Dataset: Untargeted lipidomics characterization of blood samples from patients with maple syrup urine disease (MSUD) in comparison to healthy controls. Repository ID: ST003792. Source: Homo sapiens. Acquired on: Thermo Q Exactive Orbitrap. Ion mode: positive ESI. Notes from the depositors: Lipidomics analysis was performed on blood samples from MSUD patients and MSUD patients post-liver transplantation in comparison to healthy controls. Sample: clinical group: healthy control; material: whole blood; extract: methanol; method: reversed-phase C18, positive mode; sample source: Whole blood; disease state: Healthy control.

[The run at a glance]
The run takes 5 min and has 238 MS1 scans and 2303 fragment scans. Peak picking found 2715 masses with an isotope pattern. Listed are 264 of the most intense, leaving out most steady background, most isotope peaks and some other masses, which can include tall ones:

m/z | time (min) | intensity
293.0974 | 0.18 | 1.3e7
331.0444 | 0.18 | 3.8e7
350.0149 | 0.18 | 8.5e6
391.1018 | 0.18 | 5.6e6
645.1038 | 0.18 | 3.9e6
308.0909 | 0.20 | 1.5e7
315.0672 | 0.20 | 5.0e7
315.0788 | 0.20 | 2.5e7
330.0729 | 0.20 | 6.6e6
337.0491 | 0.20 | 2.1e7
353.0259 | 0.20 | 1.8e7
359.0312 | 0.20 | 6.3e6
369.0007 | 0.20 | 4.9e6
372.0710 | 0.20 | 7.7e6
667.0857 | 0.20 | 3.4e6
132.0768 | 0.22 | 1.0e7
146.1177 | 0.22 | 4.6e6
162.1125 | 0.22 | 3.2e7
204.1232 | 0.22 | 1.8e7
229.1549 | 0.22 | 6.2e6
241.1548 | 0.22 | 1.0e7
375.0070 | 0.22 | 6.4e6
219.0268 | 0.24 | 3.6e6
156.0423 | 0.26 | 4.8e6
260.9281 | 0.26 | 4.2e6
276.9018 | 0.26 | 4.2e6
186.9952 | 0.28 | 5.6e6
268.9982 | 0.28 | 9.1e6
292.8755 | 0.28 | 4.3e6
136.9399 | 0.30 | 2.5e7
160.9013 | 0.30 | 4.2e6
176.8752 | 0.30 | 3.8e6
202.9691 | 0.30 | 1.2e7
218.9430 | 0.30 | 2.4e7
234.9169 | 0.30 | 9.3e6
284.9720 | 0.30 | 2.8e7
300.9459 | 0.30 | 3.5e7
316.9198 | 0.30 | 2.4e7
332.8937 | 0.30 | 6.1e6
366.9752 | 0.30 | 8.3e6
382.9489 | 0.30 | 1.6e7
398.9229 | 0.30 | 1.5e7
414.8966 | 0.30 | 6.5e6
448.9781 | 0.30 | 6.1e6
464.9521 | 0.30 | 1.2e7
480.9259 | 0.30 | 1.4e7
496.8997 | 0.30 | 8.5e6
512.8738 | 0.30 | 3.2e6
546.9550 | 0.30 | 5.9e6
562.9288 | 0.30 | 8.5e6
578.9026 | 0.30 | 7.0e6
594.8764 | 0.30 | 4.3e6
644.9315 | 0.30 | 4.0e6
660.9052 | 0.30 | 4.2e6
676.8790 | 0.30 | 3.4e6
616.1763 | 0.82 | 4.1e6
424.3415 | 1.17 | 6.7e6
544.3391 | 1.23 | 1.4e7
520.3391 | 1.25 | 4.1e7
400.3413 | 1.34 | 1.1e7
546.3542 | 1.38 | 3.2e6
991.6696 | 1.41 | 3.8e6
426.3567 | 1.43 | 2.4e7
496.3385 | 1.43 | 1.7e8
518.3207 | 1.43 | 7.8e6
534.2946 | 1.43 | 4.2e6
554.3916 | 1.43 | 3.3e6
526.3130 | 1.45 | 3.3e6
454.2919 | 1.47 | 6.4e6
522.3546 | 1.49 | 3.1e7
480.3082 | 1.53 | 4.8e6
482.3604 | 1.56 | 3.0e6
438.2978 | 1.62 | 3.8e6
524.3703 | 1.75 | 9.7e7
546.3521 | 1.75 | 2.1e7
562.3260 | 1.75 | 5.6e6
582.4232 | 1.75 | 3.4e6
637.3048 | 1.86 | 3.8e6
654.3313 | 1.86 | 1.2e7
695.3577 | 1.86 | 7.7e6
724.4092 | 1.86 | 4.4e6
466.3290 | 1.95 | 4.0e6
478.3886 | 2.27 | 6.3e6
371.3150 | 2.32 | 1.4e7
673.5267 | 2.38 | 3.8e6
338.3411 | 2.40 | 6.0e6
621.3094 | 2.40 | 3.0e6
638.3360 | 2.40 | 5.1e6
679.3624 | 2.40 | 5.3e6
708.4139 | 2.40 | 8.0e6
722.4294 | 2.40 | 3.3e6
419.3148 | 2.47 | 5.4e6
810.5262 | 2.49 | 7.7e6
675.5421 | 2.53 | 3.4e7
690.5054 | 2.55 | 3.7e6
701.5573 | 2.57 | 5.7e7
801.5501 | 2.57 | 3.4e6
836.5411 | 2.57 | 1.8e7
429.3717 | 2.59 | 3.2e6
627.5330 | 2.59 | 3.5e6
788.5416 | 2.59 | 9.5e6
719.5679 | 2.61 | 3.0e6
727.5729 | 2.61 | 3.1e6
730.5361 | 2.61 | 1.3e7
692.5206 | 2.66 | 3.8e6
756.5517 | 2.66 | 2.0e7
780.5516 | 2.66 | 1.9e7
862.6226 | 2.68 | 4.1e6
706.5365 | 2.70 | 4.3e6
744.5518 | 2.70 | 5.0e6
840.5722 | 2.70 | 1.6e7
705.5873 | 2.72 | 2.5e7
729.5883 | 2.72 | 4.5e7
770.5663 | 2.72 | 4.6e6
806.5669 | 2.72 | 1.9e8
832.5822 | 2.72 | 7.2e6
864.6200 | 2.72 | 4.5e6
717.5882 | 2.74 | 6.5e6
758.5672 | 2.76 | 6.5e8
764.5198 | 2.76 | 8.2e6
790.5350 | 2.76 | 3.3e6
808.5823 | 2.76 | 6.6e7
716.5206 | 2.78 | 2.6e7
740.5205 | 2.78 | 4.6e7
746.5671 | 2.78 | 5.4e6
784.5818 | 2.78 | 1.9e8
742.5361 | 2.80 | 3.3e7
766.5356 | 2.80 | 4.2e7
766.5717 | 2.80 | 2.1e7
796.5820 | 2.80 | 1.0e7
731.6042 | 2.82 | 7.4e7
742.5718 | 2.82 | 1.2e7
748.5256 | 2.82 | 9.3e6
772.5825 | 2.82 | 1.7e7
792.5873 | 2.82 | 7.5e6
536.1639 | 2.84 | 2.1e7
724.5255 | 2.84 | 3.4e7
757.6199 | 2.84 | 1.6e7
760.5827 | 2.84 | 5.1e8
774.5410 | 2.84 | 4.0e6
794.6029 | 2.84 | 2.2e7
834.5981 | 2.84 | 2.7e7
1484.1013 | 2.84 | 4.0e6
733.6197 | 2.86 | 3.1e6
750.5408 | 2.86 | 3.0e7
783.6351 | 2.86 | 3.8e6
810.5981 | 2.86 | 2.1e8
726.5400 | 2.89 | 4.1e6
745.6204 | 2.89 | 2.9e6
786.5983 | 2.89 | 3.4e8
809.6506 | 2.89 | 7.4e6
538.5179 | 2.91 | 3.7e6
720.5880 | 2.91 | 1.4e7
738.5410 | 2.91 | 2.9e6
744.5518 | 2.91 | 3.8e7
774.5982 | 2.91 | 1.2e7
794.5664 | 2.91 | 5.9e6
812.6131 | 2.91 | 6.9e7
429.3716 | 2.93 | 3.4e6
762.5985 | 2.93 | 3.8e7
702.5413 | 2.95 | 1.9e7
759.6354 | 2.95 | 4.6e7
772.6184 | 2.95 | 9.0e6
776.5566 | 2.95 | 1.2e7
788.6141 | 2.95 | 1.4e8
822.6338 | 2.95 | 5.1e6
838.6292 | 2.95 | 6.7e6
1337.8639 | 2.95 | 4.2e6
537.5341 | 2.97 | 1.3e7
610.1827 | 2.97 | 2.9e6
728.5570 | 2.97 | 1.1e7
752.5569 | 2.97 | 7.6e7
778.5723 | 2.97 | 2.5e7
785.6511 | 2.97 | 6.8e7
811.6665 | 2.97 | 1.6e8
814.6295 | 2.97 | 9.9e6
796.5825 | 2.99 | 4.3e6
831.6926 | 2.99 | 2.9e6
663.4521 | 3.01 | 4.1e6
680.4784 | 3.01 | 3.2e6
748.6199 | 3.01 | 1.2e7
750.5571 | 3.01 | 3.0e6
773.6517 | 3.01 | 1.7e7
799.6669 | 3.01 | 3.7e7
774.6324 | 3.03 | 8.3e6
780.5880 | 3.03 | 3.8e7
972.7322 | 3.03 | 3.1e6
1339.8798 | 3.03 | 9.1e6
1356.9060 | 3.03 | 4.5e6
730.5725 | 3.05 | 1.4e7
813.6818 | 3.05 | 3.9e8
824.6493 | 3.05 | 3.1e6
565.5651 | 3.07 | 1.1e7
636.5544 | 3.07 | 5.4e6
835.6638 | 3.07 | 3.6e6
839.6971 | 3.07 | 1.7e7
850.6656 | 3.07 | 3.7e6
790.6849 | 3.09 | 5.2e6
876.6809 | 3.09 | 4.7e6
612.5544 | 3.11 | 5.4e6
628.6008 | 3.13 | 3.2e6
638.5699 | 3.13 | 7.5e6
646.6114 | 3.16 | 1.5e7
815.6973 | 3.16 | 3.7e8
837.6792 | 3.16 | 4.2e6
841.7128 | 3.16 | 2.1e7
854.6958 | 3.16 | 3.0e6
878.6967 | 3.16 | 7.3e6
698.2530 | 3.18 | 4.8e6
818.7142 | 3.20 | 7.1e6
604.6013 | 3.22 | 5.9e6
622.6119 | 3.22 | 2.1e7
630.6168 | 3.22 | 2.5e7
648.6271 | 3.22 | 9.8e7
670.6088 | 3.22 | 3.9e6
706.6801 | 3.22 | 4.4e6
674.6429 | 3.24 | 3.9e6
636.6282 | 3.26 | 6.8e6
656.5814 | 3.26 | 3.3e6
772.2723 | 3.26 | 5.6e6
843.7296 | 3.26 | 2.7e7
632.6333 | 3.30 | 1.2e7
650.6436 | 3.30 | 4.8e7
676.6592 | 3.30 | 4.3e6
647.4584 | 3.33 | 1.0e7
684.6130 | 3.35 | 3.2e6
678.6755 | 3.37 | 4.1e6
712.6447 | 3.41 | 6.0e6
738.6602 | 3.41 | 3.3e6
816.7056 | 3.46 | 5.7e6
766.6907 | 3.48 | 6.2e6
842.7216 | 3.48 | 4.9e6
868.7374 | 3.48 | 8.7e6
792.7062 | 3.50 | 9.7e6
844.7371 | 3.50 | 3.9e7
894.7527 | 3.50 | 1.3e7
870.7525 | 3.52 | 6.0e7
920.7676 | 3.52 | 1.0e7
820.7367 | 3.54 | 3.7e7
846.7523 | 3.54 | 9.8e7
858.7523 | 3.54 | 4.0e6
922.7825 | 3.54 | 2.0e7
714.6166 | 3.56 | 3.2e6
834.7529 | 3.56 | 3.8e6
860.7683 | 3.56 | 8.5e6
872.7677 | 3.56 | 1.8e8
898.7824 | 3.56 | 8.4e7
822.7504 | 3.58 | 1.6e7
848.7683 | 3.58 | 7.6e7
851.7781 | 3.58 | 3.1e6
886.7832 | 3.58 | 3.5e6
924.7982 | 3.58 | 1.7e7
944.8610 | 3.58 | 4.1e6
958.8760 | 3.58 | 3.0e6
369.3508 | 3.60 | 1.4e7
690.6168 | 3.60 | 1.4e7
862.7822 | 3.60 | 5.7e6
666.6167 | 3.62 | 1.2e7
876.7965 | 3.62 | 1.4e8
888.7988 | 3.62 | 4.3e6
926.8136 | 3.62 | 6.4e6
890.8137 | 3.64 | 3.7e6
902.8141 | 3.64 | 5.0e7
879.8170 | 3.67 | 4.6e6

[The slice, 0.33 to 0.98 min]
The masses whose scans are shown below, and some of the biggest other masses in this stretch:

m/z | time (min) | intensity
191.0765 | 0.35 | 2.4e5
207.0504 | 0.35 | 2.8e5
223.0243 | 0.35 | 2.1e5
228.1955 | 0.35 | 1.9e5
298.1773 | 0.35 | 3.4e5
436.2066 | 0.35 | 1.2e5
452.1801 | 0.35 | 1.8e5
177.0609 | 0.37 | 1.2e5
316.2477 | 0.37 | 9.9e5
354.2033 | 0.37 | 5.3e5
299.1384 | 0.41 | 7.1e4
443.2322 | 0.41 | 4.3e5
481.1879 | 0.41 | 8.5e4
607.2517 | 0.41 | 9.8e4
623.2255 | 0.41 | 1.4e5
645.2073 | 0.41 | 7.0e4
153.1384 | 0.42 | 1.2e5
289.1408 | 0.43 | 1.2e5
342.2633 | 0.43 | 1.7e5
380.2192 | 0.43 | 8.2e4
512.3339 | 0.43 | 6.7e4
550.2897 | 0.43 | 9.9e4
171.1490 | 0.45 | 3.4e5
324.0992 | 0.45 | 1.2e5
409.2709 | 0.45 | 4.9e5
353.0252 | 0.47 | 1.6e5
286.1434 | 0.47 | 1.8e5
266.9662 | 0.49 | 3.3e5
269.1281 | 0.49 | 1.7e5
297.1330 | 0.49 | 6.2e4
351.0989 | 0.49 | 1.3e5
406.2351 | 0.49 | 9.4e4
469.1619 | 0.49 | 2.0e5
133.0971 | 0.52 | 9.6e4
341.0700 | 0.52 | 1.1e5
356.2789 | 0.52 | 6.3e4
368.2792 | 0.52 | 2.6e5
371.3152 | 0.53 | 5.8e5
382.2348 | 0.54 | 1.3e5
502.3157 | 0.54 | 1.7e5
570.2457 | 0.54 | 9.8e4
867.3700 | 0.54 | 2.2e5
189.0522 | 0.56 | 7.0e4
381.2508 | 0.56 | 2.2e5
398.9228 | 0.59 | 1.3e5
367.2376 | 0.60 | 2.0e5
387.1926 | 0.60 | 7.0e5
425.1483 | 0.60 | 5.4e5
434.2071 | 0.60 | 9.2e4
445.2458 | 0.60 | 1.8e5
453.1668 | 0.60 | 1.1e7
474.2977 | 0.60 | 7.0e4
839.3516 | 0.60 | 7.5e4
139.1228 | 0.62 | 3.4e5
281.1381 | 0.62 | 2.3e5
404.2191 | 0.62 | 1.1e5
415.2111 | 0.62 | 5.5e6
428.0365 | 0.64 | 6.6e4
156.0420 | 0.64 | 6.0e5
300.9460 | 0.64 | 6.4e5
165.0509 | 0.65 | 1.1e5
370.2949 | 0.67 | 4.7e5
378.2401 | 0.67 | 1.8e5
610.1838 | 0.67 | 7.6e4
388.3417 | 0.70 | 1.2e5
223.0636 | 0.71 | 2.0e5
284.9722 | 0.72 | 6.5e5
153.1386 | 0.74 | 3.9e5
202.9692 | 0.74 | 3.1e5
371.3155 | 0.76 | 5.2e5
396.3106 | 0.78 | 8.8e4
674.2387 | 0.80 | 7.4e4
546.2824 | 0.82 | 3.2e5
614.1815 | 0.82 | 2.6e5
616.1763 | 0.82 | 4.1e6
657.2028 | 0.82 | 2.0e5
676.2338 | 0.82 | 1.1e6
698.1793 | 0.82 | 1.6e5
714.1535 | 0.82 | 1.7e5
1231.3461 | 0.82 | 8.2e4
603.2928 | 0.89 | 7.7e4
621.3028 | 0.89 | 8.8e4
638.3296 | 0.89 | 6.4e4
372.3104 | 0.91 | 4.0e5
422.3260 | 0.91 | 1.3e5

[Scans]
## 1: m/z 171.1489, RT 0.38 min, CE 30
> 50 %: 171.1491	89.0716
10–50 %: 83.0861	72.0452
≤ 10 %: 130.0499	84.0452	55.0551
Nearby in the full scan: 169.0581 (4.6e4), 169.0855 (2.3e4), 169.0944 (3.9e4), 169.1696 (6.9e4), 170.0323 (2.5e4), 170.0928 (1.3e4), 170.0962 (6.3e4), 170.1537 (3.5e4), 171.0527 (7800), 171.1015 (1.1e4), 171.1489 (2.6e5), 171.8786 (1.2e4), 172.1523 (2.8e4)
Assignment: Tentatively 3-Cyclohexyl-1,1-dimethylurea, CN(C)C(=O)NC1CCCCC1 or a related isomer (C9H18N2O, [M+H]+).
Structure candidates for C9H18N2O [M+H]+, most likely first:
3-Cyclohexyl-1,1-dimethylurea, CN(C)C(=O)NC1CCCCC1: 0.44
other: 0.56
Fragment ions:
m/z 171.1491 C9H19N2O+ precursor
m/z 89.0716 C3H9N2O+
m/z 84.0452 C4H6NO+
m/z 83.0861 C6H11+
m/z 72.0452 C3H6NO+
m/z 55.0551 C4H7+

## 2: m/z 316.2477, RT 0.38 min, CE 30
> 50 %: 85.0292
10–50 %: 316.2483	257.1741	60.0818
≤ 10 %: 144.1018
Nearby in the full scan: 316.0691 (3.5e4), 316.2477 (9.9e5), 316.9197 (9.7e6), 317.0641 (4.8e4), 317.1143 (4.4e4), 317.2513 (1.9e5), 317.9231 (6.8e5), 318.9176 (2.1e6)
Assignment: Lipid CAR 10:0 (C17H33NO4, [M+H]+), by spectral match. (acylcarnitine).
Fragment ions:
m/z 316.2483 C17H34NO4+ precursor
m/z 144.1018 C7H14NO2+
m/z 85.0292 C4H5O2+
m/z 60.0818 C3H10N+

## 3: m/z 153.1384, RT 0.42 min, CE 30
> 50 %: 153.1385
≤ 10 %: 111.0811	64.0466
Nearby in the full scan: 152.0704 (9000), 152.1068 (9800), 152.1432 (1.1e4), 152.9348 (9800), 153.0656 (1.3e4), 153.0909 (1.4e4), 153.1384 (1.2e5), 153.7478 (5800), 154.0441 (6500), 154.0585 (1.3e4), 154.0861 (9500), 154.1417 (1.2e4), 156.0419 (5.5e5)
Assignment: Best ion formula, uncertain: C9H17N2+. This scan alone may not settle the call.

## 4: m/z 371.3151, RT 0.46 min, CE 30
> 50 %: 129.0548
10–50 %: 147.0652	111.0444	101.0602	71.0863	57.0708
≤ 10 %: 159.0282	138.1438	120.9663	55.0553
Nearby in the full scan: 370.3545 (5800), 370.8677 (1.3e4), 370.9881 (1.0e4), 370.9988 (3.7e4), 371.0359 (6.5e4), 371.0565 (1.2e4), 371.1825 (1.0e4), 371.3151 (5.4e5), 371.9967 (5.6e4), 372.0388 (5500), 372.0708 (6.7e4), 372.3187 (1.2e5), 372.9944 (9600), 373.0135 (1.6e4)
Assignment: [M+H]+, C22H42O4, CCCCC(CC)COC(=O)CCCCC(=O)OCC(CC)CCCC, Di(2-ethylhexyl) adipate [level 2].
Fragment ions:
m/z 147.0652 C6H11O4+
m/z 129.0548 C6H9O3+
m/z 111.0444 C6H7O2+
m/z 101.0602 C5H9O2+
m/z 71.0863 C5H11+
m/z 57.0708 C4H9+ (*CCCC)
m/z 55.0553 C4H7+

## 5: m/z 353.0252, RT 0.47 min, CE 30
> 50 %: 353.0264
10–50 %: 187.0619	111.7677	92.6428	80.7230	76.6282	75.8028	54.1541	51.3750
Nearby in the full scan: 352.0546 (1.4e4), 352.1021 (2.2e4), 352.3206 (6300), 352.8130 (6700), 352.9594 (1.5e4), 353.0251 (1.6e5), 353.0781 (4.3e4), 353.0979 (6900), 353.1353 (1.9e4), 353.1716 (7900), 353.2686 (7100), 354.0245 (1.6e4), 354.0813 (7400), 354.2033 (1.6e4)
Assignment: Best ion formula, uncertain: C10H11N4NaO7P+. This ion alone may not settle the call.

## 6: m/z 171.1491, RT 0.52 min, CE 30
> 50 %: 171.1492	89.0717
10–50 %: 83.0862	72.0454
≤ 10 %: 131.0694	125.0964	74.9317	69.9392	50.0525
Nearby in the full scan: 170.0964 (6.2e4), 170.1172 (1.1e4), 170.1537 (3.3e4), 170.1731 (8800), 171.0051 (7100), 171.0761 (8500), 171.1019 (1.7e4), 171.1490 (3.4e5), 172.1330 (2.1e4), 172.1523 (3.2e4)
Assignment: Likely formula C9H18N2O ([M+H]+, ion C9H19N2O+).
Structure candidates for C9H18N2O [M+H]+, most likely first:
3-Cyclohexyl-1,1-dimethylurea, CN(C)C(=O)NC1CCCCC1: 0.28
other: 0.72
Fragment ions:
m/z 171.1492 C9H19N2O+ precursor
m/z 125.0964 C8H13O+
m/z 89.0717 C3H9N2O+
m/z 83.0862 C6H11+
m/z 72.0454 C3H6NO+

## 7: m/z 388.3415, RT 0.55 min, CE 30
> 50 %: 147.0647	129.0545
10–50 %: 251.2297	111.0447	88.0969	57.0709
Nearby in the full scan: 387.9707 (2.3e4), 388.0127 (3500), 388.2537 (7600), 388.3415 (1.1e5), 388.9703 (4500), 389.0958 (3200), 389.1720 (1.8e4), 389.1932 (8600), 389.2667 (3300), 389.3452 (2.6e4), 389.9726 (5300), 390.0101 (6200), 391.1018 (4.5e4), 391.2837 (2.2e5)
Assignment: Likely Di(2-ethylhexyl) adipate, CCCCC(CC)COC(=O)CCCCC(=O)OCC(CC)CCCC (C22H42O4, [M+NH4]+). Likely class: Fatty Acyls.
Structure candidates for C22H42O4 [M+NH4]+, most likely first:
Di(2-ethylhexyl) adipate, CCCCC(CC)COC(=O)CCCCC(=O)OCC(CC)CCCC: 0.90
other: 0.10
Fragment ions:
m/z 129.0545 C6H9O3+
m/z 111.0447 C6H7O2+
m/z 57.0709 C4H9+ (*CCCC)

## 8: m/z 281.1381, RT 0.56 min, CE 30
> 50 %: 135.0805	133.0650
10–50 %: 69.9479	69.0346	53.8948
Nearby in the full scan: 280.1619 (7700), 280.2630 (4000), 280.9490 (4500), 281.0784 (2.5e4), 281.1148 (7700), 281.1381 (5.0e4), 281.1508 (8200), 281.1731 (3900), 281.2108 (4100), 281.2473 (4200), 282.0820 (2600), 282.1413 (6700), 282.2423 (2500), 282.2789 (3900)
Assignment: Best ion formula, uncertain: C15H21O5+. The spectrum may be mixed.
Fragment ions:
m/z 135.0805 C9H11O+
m/z 133.0650 C9H9O+
m/z 69.0346 C4H5O+

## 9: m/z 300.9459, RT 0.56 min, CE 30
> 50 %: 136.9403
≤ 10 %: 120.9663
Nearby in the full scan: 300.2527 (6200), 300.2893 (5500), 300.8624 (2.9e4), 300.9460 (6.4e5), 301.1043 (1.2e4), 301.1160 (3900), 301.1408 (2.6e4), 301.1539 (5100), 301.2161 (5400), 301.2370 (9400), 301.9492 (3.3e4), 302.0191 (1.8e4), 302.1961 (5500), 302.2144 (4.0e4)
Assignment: Reads as inorganic or metal-containing ion.

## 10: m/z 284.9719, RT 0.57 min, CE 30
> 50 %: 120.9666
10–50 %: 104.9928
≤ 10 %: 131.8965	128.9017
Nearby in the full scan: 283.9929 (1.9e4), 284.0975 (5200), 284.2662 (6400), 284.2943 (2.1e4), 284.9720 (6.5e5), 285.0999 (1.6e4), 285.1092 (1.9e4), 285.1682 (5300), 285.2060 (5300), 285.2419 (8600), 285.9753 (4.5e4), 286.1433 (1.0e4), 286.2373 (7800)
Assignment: Reads as inorganic or metal-containing ion.

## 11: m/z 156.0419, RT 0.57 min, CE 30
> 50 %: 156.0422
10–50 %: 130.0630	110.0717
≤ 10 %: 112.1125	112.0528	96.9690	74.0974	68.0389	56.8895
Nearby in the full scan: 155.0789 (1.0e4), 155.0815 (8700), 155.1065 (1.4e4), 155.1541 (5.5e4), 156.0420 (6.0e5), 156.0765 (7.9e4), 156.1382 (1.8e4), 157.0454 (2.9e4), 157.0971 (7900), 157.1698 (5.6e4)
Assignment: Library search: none. No confident formula. Neutral losses: CO2 to 112.0528.

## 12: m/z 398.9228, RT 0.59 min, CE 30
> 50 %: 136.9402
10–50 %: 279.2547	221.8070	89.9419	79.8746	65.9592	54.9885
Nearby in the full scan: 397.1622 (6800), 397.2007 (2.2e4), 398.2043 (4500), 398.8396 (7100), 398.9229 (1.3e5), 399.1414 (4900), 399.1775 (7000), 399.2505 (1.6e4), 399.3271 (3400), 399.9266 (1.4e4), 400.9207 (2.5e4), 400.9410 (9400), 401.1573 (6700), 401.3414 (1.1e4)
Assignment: Reads as inorganic or metal-containing ion.

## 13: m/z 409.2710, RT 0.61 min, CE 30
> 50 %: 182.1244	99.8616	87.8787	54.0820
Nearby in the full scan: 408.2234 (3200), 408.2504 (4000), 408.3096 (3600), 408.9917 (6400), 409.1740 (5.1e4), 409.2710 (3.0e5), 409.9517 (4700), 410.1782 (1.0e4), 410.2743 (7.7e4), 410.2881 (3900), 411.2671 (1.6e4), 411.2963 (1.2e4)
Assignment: Ion formula C22H42KO4+; adduct and structure open. This ion alone may not settle the call. Some main peaks are unassigned, so the spectrum may be mixed.

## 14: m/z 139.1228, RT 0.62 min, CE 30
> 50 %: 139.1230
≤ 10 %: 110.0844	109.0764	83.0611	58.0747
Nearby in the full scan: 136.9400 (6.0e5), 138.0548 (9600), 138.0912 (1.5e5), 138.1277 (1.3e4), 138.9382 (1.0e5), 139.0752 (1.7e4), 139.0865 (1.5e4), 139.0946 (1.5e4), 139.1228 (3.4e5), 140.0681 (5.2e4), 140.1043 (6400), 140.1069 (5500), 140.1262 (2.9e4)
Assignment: Likely formula C8H14N2 ([M+H]+, ion C8H15N2+).
Fragment ions:
m/z 139.1230 C8H15N2+ precursor
m/z 109.0764 C6H9N2+
m/z 83.0611 C4H7N2+

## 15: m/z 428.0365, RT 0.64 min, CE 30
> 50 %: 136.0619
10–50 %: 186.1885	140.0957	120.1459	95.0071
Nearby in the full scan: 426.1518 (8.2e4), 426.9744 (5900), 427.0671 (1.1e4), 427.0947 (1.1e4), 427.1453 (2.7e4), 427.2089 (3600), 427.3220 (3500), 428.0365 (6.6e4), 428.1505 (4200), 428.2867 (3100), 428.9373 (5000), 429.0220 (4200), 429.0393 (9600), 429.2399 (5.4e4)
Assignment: Tentatively Adenosine 3',5'-diphosphate, Nc1ncnc2c1ncn2C1OC(COP(=O)(O)O)C(OP(=O)(O)O)C1O or a related isomer (C10H15N5O10P2, [M+H]+). Likely class: Purine nucleotides.
Structure candidates for C10H15N5O10P2 [M+H]+, most likely first:
Adenosine 3',5'-diphosphate, Nc1ncnc2c1ncn2C1OC(COP(=O)(O)O)C(OP(=O)(O)O)C1O: 0.32
Adenosine 5'-diphosphate, Nc1ncnc2c1ncn2C1OC(COP(=O)(O)OP(=O)(O)O)C(O)C1O: 0.06
adenosine-2'-5'-diphosphate, Nc1ncnc2c1ncn2C1OC(COP(=O)(O)O)C(O)C1OP(=O)(O)O: 0.05
other: 0.57

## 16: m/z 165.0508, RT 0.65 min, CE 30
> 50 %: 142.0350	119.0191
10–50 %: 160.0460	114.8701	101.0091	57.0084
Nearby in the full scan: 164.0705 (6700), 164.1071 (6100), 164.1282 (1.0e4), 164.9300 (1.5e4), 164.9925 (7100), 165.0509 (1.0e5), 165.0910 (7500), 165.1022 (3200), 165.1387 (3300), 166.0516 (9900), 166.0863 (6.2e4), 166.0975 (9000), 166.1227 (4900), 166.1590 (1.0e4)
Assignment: Reads as magnesium adduct ion (MgC6H9N2O2+). This scan alone may not settle the call.

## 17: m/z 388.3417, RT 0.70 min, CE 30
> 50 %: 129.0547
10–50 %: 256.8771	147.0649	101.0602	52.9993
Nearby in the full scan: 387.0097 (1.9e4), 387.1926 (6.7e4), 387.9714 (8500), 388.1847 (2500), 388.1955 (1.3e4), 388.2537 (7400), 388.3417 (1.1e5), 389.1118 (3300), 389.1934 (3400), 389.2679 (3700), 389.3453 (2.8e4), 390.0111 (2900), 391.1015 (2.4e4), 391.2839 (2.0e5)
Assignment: Tentatively 6-hexadecan-7-yloxy-6-oxohexanoic acid, CCCCCCCCCC(CCCCCC)OC(=O)CCCCC(=O)O or a related isomer (C22H42O4, [M+NH4]+).
Fragment ions:
m/z 129.0547 C6H9O3+
m/z 101.0602 C5H9O2+

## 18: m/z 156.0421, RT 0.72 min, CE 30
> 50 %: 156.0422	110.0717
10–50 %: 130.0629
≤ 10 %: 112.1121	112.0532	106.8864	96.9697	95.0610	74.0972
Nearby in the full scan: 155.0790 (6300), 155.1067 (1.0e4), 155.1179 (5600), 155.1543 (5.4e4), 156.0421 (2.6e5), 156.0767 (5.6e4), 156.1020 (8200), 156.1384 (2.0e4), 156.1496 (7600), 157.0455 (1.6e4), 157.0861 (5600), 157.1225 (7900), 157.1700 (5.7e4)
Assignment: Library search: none. No confident formula.

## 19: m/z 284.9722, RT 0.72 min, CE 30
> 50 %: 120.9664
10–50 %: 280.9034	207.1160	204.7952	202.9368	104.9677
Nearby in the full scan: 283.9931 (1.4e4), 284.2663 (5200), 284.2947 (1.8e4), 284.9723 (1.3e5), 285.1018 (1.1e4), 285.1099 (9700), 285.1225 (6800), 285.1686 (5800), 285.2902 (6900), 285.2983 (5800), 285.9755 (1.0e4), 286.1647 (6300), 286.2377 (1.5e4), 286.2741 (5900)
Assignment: Reads as inorganic or metal-containing ion.

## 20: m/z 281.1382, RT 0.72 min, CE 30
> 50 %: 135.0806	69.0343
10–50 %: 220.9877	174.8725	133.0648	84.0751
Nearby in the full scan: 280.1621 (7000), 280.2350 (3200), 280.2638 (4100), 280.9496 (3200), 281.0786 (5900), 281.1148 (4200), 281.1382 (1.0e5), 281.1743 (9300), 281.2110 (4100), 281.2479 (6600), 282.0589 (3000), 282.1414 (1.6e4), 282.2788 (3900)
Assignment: Ion formula C15H21O5+; adduct and structure open.
Structure candidates for C15H20O5 [M+H]+, most likely first:
C=C(C)C(=O)OC1CC2CC(CC3CCC(=O)O3)C1O2: 0.12
C=C(C)C(=O)OC1C2CCC(C3COC(=O)C32)C1OC: 0.06
C=C(C)C(=O)OC1C2CCC(C1OC)C1C(=O)OCC21: 0.04
other: 0.78
Fragment ions:
m/z 135.0806 C9H11O+
m/z 133.0648 C9H9O+
m/z 69.0343 C4H5O+

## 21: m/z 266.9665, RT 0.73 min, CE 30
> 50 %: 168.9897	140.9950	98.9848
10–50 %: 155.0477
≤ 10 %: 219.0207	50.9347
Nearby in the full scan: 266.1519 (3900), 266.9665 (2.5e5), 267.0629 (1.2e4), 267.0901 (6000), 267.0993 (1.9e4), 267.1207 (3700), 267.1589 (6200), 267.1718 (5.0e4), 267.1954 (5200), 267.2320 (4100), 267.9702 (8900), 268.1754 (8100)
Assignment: [M+H]+ of C3H8O10P2; best candidate, uncertain: 2,3-Bisphosphoglyceric acid, O=C(O)C(COP(=O)(O)O)OP(=O)(O)O. Likely class: Organic phosphonic acids and derivatives.
Structure candidates for C3H8O10P2 [M+H]+, most likely first:
2,3-Bisphosphoglyceric acid, O=C(O)C(COP(=O)(O)O)OP(=O)(O)O: 0.65
1,3-Bisphosphoglyceric acid, O=C(OP(=O)(O)O)C(O)COP(=O)(O)O: 0.09
(1,2-dihydroxy-3-oxo-3-phosphonooxypropyl)phosphonic acid, O=C(OP(=O)(O)O)C(O)C(O)P(=O)(O)O: 0.03
other: 0.23
Fragment ions:
m/z 168.9897 C3H6O6P+
m/z 140.9950 C2H6O5P+
m/z 98.9848 H4O4P+

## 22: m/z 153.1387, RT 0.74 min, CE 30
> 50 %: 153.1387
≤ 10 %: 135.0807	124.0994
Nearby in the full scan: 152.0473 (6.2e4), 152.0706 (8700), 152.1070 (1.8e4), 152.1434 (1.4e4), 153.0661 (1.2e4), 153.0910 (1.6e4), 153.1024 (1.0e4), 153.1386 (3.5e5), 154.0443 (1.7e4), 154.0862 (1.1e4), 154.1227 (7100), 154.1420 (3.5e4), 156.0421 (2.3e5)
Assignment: Best ion formula, uncertain: C9H17N2+. This scan alone may not settle the call.

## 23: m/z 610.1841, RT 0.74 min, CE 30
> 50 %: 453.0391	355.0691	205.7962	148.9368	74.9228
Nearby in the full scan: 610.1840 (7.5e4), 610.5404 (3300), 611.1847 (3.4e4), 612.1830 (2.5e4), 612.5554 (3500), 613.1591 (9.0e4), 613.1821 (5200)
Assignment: Reads as siloxane background ion. This scan alone may not settle the call.

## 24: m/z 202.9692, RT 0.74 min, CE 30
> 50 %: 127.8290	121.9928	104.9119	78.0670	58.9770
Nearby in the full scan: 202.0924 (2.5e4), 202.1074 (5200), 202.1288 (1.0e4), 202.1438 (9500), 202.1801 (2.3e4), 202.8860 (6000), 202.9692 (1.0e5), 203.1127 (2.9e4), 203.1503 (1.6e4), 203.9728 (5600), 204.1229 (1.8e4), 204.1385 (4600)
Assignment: Reads as inorganic or metal-containing ion.

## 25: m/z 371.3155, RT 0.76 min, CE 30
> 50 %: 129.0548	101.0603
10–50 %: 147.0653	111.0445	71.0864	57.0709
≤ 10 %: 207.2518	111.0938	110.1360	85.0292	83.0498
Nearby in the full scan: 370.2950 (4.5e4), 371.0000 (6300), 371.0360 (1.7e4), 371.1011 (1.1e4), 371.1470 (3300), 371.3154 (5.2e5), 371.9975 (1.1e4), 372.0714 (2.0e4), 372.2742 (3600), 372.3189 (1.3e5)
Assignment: Level 2: Di(2-ethylhexyl) adipate | C22H42O4 | [M+H]+ | CCCCC(CC)COC(=O)CCCCC(=O)OCC(CC)CCCC.
Fragment ions:
m/z 147.0653 C6H11O4+
m/z 129.0548 C6H9O3+
m/z 111.0445 C6H7O2+
m/z 101.0603 C5H9O2+
m/z 83.0498 C5H7O+
m/z 71.0864 C5H11+
m/z 57.0709 C4H9+ (*CCCC)

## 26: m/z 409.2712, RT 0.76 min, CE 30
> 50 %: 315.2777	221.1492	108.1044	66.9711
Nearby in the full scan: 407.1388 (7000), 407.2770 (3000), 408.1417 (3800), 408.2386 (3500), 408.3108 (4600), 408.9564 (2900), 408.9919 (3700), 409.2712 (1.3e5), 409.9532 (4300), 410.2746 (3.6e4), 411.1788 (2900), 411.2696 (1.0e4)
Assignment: Ion formula C22H42KO4+; adduct and structure open. This ion alone may not settle the call. Some main peaks are unassigned, so the spectrum may be mixed.

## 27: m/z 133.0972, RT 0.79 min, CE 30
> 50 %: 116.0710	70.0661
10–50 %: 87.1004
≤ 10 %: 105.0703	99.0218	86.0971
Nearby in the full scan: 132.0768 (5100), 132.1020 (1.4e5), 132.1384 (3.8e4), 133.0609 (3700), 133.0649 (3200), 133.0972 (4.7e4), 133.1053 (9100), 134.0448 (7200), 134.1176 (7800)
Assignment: Likely Ornithine, NCCCC(N)C(=O)O (C5H12N2O2, [M+H]+). Likely class: Carboxylic acids and derivatives.
Structure candidates for C5H12N2O2 [M+H]+, most likely first:
Ornithine, NCCCC(N)C(=O)O: 0.81
other: 0.19
Fragment ions:
m/z 116.0710 C5H10NO2+
m/z 70.0661 C4H8N+

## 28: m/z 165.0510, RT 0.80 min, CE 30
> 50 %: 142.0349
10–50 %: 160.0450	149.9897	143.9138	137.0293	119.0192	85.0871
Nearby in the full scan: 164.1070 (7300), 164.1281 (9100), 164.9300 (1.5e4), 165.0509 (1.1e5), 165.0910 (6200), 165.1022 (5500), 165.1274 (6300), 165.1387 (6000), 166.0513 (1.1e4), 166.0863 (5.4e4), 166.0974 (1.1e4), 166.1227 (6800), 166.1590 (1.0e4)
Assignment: Reads as magnesium adduct ion (MgC6H9N2O2+).

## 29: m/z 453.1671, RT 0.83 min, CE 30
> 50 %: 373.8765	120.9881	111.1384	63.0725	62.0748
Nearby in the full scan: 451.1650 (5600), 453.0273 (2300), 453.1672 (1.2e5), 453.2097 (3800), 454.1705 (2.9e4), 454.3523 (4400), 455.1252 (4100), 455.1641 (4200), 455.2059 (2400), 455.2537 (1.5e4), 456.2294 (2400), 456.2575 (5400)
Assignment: Best ion formula, uncertain: C24H30KO6+. This ion alone may not settle the call. Some main peaks are unassigned, so the spectrum may be mixed.

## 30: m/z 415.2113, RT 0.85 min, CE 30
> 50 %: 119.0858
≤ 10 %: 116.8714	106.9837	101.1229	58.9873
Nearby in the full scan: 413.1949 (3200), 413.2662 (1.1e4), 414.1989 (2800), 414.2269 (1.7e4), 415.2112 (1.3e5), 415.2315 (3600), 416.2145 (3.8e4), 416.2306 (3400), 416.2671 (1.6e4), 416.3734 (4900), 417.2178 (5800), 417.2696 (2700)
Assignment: Best ion formula, uncertain: C24H31O6+.
Fragment ions:
m/z 119.0858 C9H11+

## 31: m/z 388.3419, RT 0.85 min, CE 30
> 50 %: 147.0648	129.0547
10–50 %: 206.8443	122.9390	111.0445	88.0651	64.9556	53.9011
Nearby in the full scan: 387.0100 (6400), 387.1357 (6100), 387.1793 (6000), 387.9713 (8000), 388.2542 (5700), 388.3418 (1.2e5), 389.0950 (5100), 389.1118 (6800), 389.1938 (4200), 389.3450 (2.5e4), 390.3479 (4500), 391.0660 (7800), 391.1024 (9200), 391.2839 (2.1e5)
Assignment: Likely formula C22H42O4 ([M+NH4]+, ion C22H46NO4+).

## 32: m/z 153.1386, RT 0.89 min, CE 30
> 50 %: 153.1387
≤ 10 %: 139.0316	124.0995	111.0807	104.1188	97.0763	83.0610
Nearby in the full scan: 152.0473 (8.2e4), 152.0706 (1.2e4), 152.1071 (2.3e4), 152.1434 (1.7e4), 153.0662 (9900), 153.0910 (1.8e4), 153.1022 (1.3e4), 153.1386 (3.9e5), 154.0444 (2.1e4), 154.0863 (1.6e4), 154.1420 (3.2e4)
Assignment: Ion formula C9H17N2+; adduct and structure open.
Fragment ions:
m/z 153.1387 C9H17N2+ precursor
m/z 97.0763 C5H9N2+
m/z 83.0610 C4H7N2+

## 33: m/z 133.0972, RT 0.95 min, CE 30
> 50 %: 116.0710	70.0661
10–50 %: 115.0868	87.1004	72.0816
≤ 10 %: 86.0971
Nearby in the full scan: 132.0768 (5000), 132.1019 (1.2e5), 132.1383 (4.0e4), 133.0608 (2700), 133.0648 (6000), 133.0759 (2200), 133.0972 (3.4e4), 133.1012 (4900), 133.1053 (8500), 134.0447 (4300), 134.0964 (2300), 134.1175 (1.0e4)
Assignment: Likely formula C5H12N2O2 ([M+H]+, ion C5H13N2O2+). Likely class: Carboxylic acids and derivatives.
Fragment ions:
m/z 116.0710 C5H10NO2+
m/z 115.0868 C5H11N2O+
m/z 72.0816 C4H10N+
m/z 70.0661 C4H8N+

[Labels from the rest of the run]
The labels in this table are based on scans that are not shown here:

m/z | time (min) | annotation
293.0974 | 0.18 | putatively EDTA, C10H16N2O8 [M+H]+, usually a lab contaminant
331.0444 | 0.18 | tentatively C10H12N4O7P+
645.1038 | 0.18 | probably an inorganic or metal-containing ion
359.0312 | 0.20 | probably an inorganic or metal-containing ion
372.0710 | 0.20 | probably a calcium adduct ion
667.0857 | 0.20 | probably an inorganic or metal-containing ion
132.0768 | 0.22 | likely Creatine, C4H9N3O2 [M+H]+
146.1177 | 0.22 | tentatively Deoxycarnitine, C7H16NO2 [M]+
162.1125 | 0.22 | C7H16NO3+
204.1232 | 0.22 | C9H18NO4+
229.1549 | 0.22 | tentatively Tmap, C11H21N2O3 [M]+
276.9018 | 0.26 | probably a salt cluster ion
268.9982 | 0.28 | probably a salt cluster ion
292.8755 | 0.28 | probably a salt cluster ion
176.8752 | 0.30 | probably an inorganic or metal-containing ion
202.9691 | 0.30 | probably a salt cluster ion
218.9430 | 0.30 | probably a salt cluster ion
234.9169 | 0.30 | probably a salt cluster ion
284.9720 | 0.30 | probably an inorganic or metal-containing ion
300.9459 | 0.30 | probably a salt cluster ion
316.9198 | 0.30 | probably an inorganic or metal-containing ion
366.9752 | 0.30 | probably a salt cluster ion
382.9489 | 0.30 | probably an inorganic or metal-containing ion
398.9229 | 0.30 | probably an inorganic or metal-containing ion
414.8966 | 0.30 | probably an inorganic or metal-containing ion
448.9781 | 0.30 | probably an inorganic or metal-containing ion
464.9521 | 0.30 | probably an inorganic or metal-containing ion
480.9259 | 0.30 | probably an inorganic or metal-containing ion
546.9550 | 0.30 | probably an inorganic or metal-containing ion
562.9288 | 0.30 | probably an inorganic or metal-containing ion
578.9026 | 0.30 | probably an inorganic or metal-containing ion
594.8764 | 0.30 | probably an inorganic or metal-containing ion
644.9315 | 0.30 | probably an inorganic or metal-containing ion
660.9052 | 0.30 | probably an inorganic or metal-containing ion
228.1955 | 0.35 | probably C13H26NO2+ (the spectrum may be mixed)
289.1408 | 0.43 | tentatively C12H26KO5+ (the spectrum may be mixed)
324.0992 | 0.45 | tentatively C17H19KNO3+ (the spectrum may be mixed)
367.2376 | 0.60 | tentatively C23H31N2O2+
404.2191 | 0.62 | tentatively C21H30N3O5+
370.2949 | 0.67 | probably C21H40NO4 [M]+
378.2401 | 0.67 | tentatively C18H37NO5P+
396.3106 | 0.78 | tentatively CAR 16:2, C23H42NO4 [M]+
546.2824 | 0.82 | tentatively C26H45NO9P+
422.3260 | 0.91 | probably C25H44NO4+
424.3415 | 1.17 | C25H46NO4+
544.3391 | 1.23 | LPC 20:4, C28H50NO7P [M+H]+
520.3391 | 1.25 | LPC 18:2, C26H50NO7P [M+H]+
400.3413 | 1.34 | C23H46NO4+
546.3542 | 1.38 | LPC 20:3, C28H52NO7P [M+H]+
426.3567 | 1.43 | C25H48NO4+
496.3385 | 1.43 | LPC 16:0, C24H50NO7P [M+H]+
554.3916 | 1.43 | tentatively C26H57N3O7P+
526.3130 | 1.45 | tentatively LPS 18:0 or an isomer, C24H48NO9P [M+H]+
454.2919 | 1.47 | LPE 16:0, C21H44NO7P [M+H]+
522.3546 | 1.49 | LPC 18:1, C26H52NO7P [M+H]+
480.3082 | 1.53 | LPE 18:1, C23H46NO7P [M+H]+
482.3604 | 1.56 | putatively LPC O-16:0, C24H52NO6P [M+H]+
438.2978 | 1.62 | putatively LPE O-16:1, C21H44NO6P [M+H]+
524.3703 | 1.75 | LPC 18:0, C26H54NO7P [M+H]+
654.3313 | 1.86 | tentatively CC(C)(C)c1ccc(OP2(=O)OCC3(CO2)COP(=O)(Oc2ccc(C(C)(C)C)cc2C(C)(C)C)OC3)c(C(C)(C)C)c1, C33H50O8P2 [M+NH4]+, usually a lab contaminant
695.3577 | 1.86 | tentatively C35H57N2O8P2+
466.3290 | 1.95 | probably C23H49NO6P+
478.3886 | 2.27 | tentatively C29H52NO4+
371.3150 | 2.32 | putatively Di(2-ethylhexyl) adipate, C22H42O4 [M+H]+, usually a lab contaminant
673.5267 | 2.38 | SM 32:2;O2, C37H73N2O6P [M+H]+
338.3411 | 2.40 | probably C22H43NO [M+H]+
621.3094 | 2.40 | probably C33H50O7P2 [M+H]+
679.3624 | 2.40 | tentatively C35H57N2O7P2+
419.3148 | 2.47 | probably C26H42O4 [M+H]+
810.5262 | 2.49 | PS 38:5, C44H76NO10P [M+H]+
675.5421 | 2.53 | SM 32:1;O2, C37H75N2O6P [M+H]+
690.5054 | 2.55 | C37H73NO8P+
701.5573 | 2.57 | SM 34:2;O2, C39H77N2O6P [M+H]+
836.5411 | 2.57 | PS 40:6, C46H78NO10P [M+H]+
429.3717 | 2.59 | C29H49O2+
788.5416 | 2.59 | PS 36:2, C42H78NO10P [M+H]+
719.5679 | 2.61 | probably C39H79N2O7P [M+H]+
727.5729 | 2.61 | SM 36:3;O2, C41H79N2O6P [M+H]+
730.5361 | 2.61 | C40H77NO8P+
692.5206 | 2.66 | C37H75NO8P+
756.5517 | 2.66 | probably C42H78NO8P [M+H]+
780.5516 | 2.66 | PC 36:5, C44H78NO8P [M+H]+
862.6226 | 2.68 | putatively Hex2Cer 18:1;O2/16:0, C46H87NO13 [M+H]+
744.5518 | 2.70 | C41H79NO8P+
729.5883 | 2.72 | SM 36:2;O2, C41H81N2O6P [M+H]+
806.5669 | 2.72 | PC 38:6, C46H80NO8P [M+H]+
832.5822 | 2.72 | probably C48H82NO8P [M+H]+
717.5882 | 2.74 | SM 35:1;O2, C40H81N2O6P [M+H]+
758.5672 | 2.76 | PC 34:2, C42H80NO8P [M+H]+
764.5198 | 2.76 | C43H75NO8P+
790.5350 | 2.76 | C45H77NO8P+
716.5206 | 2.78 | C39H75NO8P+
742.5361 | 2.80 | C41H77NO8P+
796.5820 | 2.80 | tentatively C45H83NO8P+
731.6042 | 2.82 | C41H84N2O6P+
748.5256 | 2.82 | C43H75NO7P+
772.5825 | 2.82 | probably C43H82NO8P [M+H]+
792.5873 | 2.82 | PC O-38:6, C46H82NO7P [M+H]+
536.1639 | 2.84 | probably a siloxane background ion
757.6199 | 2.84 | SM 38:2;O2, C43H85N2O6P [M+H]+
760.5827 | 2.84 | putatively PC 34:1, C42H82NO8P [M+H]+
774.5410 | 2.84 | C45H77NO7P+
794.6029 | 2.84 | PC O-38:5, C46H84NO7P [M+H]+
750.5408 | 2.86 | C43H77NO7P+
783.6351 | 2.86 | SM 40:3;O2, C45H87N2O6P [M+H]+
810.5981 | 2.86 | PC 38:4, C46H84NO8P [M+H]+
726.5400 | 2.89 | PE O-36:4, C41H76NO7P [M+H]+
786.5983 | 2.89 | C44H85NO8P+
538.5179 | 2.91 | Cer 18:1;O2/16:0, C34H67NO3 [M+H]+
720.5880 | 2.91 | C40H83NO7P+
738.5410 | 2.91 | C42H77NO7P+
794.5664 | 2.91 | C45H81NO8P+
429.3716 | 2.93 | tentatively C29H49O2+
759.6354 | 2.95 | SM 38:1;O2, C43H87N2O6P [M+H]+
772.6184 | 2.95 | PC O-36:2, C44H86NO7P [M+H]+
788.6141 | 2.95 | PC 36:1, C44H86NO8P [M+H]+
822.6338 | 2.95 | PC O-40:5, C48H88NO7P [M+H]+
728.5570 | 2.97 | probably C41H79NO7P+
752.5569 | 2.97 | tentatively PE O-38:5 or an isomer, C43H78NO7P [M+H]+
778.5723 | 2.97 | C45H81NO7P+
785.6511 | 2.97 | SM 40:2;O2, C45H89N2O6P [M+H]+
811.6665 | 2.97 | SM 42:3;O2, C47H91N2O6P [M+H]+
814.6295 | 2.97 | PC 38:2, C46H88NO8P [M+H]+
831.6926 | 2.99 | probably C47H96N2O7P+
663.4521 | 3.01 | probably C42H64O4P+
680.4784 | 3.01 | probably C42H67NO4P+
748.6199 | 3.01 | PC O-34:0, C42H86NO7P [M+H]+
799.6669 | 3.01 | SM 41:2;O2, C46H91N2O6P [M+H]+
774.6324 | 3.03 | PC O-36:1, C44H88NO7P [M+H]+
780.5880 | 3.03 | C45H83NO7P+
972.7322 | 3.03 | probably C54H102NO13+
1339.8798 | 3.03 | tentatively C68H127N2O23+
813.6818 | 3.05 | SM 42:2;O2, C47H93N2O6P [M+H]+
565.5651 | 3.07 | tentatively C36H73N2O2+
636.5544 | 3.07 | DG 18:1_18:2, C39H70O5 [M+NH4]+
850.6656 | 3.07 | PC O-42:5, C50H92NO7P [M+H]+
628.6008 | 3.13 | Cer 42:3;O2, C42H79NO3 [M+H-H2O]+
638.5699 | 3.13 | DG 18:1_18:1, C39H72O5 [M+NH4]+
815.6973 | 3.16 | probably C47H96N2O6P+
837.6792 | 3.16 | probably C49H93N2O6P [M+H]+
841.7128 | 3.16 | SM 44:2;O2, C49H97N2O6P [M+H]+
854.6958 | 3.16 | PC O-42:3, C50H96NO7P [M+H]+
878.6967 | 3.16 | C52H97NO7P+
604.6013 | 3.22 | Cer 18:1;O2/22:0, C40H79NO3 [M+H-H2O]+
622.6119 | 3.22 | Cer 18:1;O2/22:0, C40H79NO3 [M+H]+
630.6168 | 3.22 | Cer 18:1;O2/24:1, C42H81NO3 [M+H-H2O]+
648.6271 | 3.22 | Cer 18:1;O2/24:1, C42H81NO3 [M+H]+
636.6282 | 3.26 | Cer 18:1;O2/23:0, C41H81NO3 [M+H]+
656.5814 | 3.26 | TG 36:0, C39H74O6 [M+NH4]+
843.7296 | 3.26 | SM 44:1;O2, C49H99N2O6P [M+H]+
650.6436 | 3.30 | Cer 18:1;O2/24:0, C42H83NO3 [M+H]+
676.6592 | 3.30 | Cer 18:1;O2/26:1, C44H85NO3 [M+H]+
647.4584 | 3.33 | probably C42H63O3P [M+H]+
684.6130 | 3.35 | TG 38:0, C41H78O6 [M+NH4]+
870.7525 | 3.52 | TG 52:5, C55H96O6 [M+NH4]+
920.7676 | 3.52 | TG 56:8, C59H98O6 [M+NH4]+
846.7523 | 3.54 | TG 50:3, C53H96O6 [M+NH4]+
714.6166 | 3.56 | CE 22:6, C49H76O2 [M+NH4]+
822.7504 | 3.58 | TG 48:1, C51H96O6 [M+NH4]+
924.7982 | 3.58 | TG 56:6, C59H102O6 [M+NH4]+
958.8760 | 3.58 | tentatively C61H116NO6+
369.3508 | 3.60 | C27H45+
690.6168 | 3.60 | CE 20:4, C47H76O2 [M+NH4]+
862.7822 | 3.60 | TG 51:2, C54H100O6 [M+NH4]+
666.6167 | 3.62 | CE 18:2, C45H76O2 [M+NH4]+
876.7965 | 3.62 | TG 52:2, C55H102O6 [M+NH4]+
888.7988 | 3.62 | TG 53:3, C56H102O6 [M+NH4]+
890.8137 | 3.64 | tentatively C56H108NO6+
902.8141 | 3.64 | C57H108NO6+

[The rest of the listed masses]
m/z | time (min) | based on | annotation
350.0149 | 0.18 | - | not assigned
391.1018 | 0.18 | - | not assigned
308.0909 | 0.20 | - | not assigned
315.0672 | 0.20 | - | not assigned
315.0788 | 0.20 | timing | probably [M+Na]+ of the molecule that gives 293.0974 (putatively EDTA), usually a lab contaminant
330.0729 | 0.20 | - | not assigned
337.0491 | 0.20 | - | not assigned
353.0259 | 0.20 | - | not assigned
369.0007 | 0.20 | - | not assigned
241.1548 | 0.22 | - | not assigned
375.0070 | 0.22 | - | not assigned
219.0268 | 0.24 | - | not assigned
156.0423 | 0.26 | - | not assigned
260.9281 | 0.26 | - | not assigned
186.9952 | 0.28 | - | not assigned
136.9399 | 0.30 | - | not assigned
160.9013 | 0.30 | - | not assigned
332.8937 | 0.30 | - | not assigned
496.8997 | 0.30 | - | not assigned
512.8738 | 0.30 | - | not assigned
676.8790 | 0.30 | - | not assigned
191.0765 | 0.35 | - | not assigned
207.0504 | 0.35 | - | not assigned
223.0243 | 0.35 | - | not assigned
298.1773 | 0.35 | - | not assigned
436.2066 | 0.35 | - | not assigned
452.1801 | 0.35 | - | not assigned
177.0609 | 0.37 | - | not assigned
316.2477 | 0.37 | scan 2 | putatively CAR 10:0, C17H33NO4 [M+H]+
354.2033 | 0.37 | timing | probably [M+K]+ of the molecule that gives 316.2477 (putatively CAR 10:0)
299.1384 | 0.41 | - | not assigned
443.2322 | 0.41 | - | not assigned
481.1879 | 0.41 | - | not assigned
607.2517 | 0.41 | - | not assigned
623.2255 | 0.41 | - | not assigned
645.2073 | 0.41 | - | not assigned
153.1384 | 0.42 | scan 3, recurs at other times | tentatively C9H17N2+ (perhaps background, or a peak's tail)
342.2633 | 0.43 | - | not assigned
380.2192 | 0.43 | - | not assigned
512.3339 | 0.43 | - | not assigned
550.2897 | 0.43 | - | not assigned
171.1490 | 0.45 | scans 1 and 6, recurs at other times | tentatively 3-Cyclohexyl-1,1-dimethylurea or an isomer, C9H18N2O [M+H]+ (perhaps background, or a peak's tail)
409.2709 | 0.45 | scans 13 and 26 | probably C22H42KO4+ (the spectrum may be mixed)
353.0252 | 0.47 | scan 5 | tentatively C10H11N4NaO7P+
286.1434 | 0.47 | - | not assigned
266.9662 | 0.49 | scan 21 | tentatively 2,3-Bisphosphoglyceric acid, C3H8O10P2 [M+H]+
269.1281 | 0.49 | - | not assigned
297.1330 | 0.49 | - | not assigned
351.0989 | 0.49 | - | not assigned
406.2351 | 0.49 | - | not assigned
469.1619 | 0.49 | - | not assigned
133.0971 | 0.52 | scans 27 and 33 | likely Ornithine, C5H12N2O2 [M+H]+
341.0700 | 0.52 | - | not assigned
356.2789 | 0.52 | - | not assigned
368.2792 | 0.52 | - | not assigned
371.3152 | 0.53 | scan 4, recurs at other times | putatively Di(2-ethylhexyl) adipate, C22H42O4 [M+H]+, usually a lab contaminant (perhaps background, or a peak's tail)
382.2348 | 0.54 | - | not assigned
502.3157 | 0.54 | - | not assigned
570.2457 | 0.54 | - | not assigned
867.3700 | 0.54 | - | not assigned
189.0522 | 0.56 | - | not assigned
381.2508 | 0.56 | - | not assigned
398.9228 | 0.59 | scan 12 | probably an inorganic or metal-containing ion
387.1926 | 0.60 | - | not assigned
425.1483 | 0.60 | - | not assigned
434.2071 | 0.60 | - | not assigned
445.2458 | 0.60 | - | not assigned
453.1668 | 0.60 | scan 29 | tentatively C24H30KO6+ (the spectrum may be mixed)
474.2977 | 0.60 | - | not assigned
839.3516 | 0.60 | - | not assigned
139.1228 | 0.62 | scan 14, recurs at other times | probably C8H14N2 [M+H]+ (perhaps background, or a peak's tail)
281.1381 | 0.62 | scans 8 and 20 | tentatively C15H21O5+ (the spectrum may be mixed)
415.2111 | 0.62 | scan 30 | tentatively C24H31O6+
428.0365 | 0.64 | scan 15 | tentatively Adenosine 3',5'-diphosphate or an isomer, C10H15N5O10P2 [M+H]+
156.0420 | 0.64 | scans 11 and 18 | not assigned
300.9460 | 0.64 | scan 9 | probably an inorganic or metal-containing ion
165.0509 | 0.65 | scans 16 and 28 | probably a magnesium adduct ion
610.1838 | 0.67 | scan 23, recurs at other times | probably a siloxane background ion (perhaps background, or a peak's tail)
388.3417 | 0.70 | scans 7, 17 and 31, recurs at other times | likely Di(2-ethylhexyl) adipate, C22H42O4 [M+NH4]+, usually a lab contaminant (perhaps background, or a peak's tail)
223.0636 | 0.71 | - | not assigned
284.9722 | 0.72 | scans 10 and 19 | probably an inorganic or metal-containing ion
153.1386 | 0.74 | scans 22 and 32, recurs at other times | tentatively C9H17N2+ (perhaps background, or a peak's tail)
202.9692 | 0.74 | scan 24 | probably an inorganic or metal-containing ion
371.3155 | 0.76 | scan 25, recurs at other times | putatively Di(2-ethylhexyl) adipate, C22H42O4 [M+H]+, usually a lab contaminant (perhaps background, or a peak's tail)
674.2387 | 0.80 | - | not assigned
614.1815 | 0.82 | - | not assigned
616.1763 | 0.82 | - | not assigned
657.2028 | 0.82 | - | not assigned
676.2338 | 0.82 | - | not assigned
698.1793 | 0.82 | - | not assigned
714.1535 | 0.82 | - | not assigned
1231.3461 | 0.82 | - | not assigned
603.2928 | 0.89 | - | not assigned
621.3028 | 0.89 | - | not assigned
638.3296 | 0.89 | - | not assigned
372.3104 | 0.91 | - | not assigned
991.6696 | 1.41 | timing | probably [2M+H]+ of the molecule that gives 496.3385 (LPC 16:0)
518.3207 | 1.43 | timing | probably [M+Na]+ of the molecule that gives 496.3385 (LPC 16:0)
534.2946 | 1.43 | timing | probably [M+K]+ of the molecule that gives 496.3385 (LPC 16:0)
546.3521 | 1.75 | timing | probably [M+Na]+ of the molecule that gives 524.3703 (LPC 18:0)
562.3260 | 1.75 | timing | probably [M+K]+ of the molecule that gives 524.3703 (LPC 18:0)
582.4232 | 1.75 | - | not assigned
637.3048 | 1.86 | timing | probably [M+H]+ of the molecule that gives 654.3313 (C33H50O8P2), usually a lab contaminant
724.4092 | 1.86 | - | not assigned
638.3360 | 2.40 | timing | probably [M+NH4]+ of the molecule that gives 621.3094 (C33H50O7P2)
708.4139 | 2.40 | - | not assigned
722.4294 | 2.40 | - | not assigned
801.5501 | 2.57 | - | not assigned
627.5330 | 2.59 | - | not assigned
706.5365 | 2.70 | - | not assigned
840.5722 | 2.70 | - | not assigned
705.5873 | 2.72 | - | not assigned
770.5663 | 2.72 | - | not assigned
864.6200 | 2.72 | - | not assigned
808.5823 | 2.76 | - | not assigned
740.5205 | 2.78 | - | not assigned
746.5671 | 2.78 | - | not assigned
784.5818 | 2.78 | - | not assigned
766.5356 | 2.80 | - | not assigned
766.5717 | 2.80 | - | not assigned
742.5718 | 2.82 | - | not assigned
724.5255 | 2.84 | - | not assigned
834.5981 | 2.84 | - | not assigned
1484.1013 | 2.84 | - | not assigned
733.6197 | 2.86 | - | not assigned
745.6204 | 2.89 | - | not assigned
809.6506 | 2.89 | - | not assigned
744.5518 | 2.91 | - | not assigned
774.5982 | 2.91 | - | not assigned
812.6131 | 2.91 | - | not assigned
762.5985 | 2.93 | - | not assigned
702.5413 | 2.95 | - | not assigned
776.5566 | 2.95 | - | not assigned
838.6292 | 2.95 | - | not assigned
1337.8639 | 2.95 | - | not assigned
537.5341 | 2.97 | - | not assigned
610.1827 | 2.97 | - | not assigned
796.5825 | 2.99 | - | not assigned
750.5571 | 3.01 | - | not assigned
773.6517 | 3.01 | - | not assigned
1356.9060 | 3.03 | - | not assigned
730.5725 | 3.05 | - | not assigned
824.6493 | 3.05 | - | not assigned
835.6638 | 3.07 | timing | probably [M+Na]+ of the molecule that gives 813.6818 (SM 42:2;O2)
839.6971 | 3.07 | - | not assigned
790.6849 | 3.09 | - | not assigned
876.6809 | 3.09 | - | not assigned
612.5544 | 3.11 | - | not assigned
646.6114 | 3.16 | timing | probably [M+H]+ of the molecule that gives 628.6008 (Cer 42:3;O2)
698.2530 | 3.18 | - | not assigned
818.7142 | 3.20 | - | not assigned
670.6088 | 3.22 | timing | probably [M+Na]+ of the molecule that gives 648.6271 (Cer 18:1;O2/24:1)
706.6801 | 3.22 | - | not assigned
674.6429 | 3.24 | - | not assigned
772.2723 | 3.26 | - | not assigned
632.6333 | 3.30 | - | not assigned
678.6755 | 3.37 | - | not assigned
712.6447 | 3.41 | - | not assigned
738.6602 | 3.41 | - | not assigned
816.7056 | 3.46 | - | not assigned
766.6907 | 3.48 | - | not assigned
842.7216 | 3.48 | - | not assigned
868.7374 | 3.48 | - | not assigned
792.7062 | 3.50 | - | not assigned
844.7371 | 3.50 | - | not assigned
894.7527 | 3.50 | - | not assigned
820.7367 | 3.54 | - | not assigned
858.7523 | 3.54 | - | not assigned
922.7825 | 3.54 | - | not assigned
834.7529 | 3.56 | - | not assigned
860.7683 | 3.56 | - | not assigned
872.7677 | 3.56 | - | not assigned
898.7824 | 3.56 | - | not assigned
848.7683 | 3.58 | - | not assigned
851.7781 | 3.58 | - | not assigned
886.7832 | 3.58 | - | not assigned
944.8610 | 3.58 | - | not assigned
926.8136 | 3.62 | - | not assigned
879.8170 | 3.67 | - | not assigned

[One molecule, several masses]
- At 0.18 min, 2 masses probably come from one molecule, putatively EDTA (C10H16N2O8), usually a lab contaminant: 293.0974 [M+H]+ and 315.0788 [M+Na]+.
- At 0.37 min, 2 masses probably come from one molecule, putatively CAR 10:0 (C17H33NO4): 316.2477 [M+H]+ and 354.2033 [M+K]+.
- At 1.43 min, 4 masses probably come from one molecule, LPC 16:0 (C24H50NO7P): 496.3385 [M+H]+, 518.3207 [M+Na]+, 534.2946 [M+K]+ and 991.6696 [2M+H]+.
- At 1.75 min, 3 masses probably come from one molecule, LPC 18:0 (C26H54NO7P): 524.3703 [M+H]+, 546.3521 [M+Na]+ and 562.3260 [M+K]+.
- At 1.86 min, 2 masses probably come from one molecule, tentatively CC(C)(C)c1ccc(OP2(=O)OCC3(CO2)COP(=O)(Oc2ccc(C(C)(C)C)cc2C(C)(C)C)OC3)c(C(C)(C)C)c1 (C33H50O8P2), usually a lab contaminant: 654.3313 [M+NH4]+ and 637.3048 [M+H]+.
- At 2.40 min, 2 masses probably come from one molecule, C33H50O7P2: 621.3094 [M+H]+ and 638.3360 [M+NH4]+.
- At 3.05 min, 2 masses probably come from one molecule, SM 42:2;O2 (C47H93N2O6P): 813.6818 [M+H]+ and 835.6638 [M+Na]+.
- At 3.13 min, 2 masses probably come from one molecule, Cer 42:3;O2 (C42H79NO3): 628.6008 [M+H-H2O]+ and 646.6114 [M+H]+.
- At 3.22 min, 2 masses probably come from one molecule, Cer 18:1;O2/24:1 (C42H81NO3): 648.6271 [M+H]+ and 670.6088 [M+Na]+.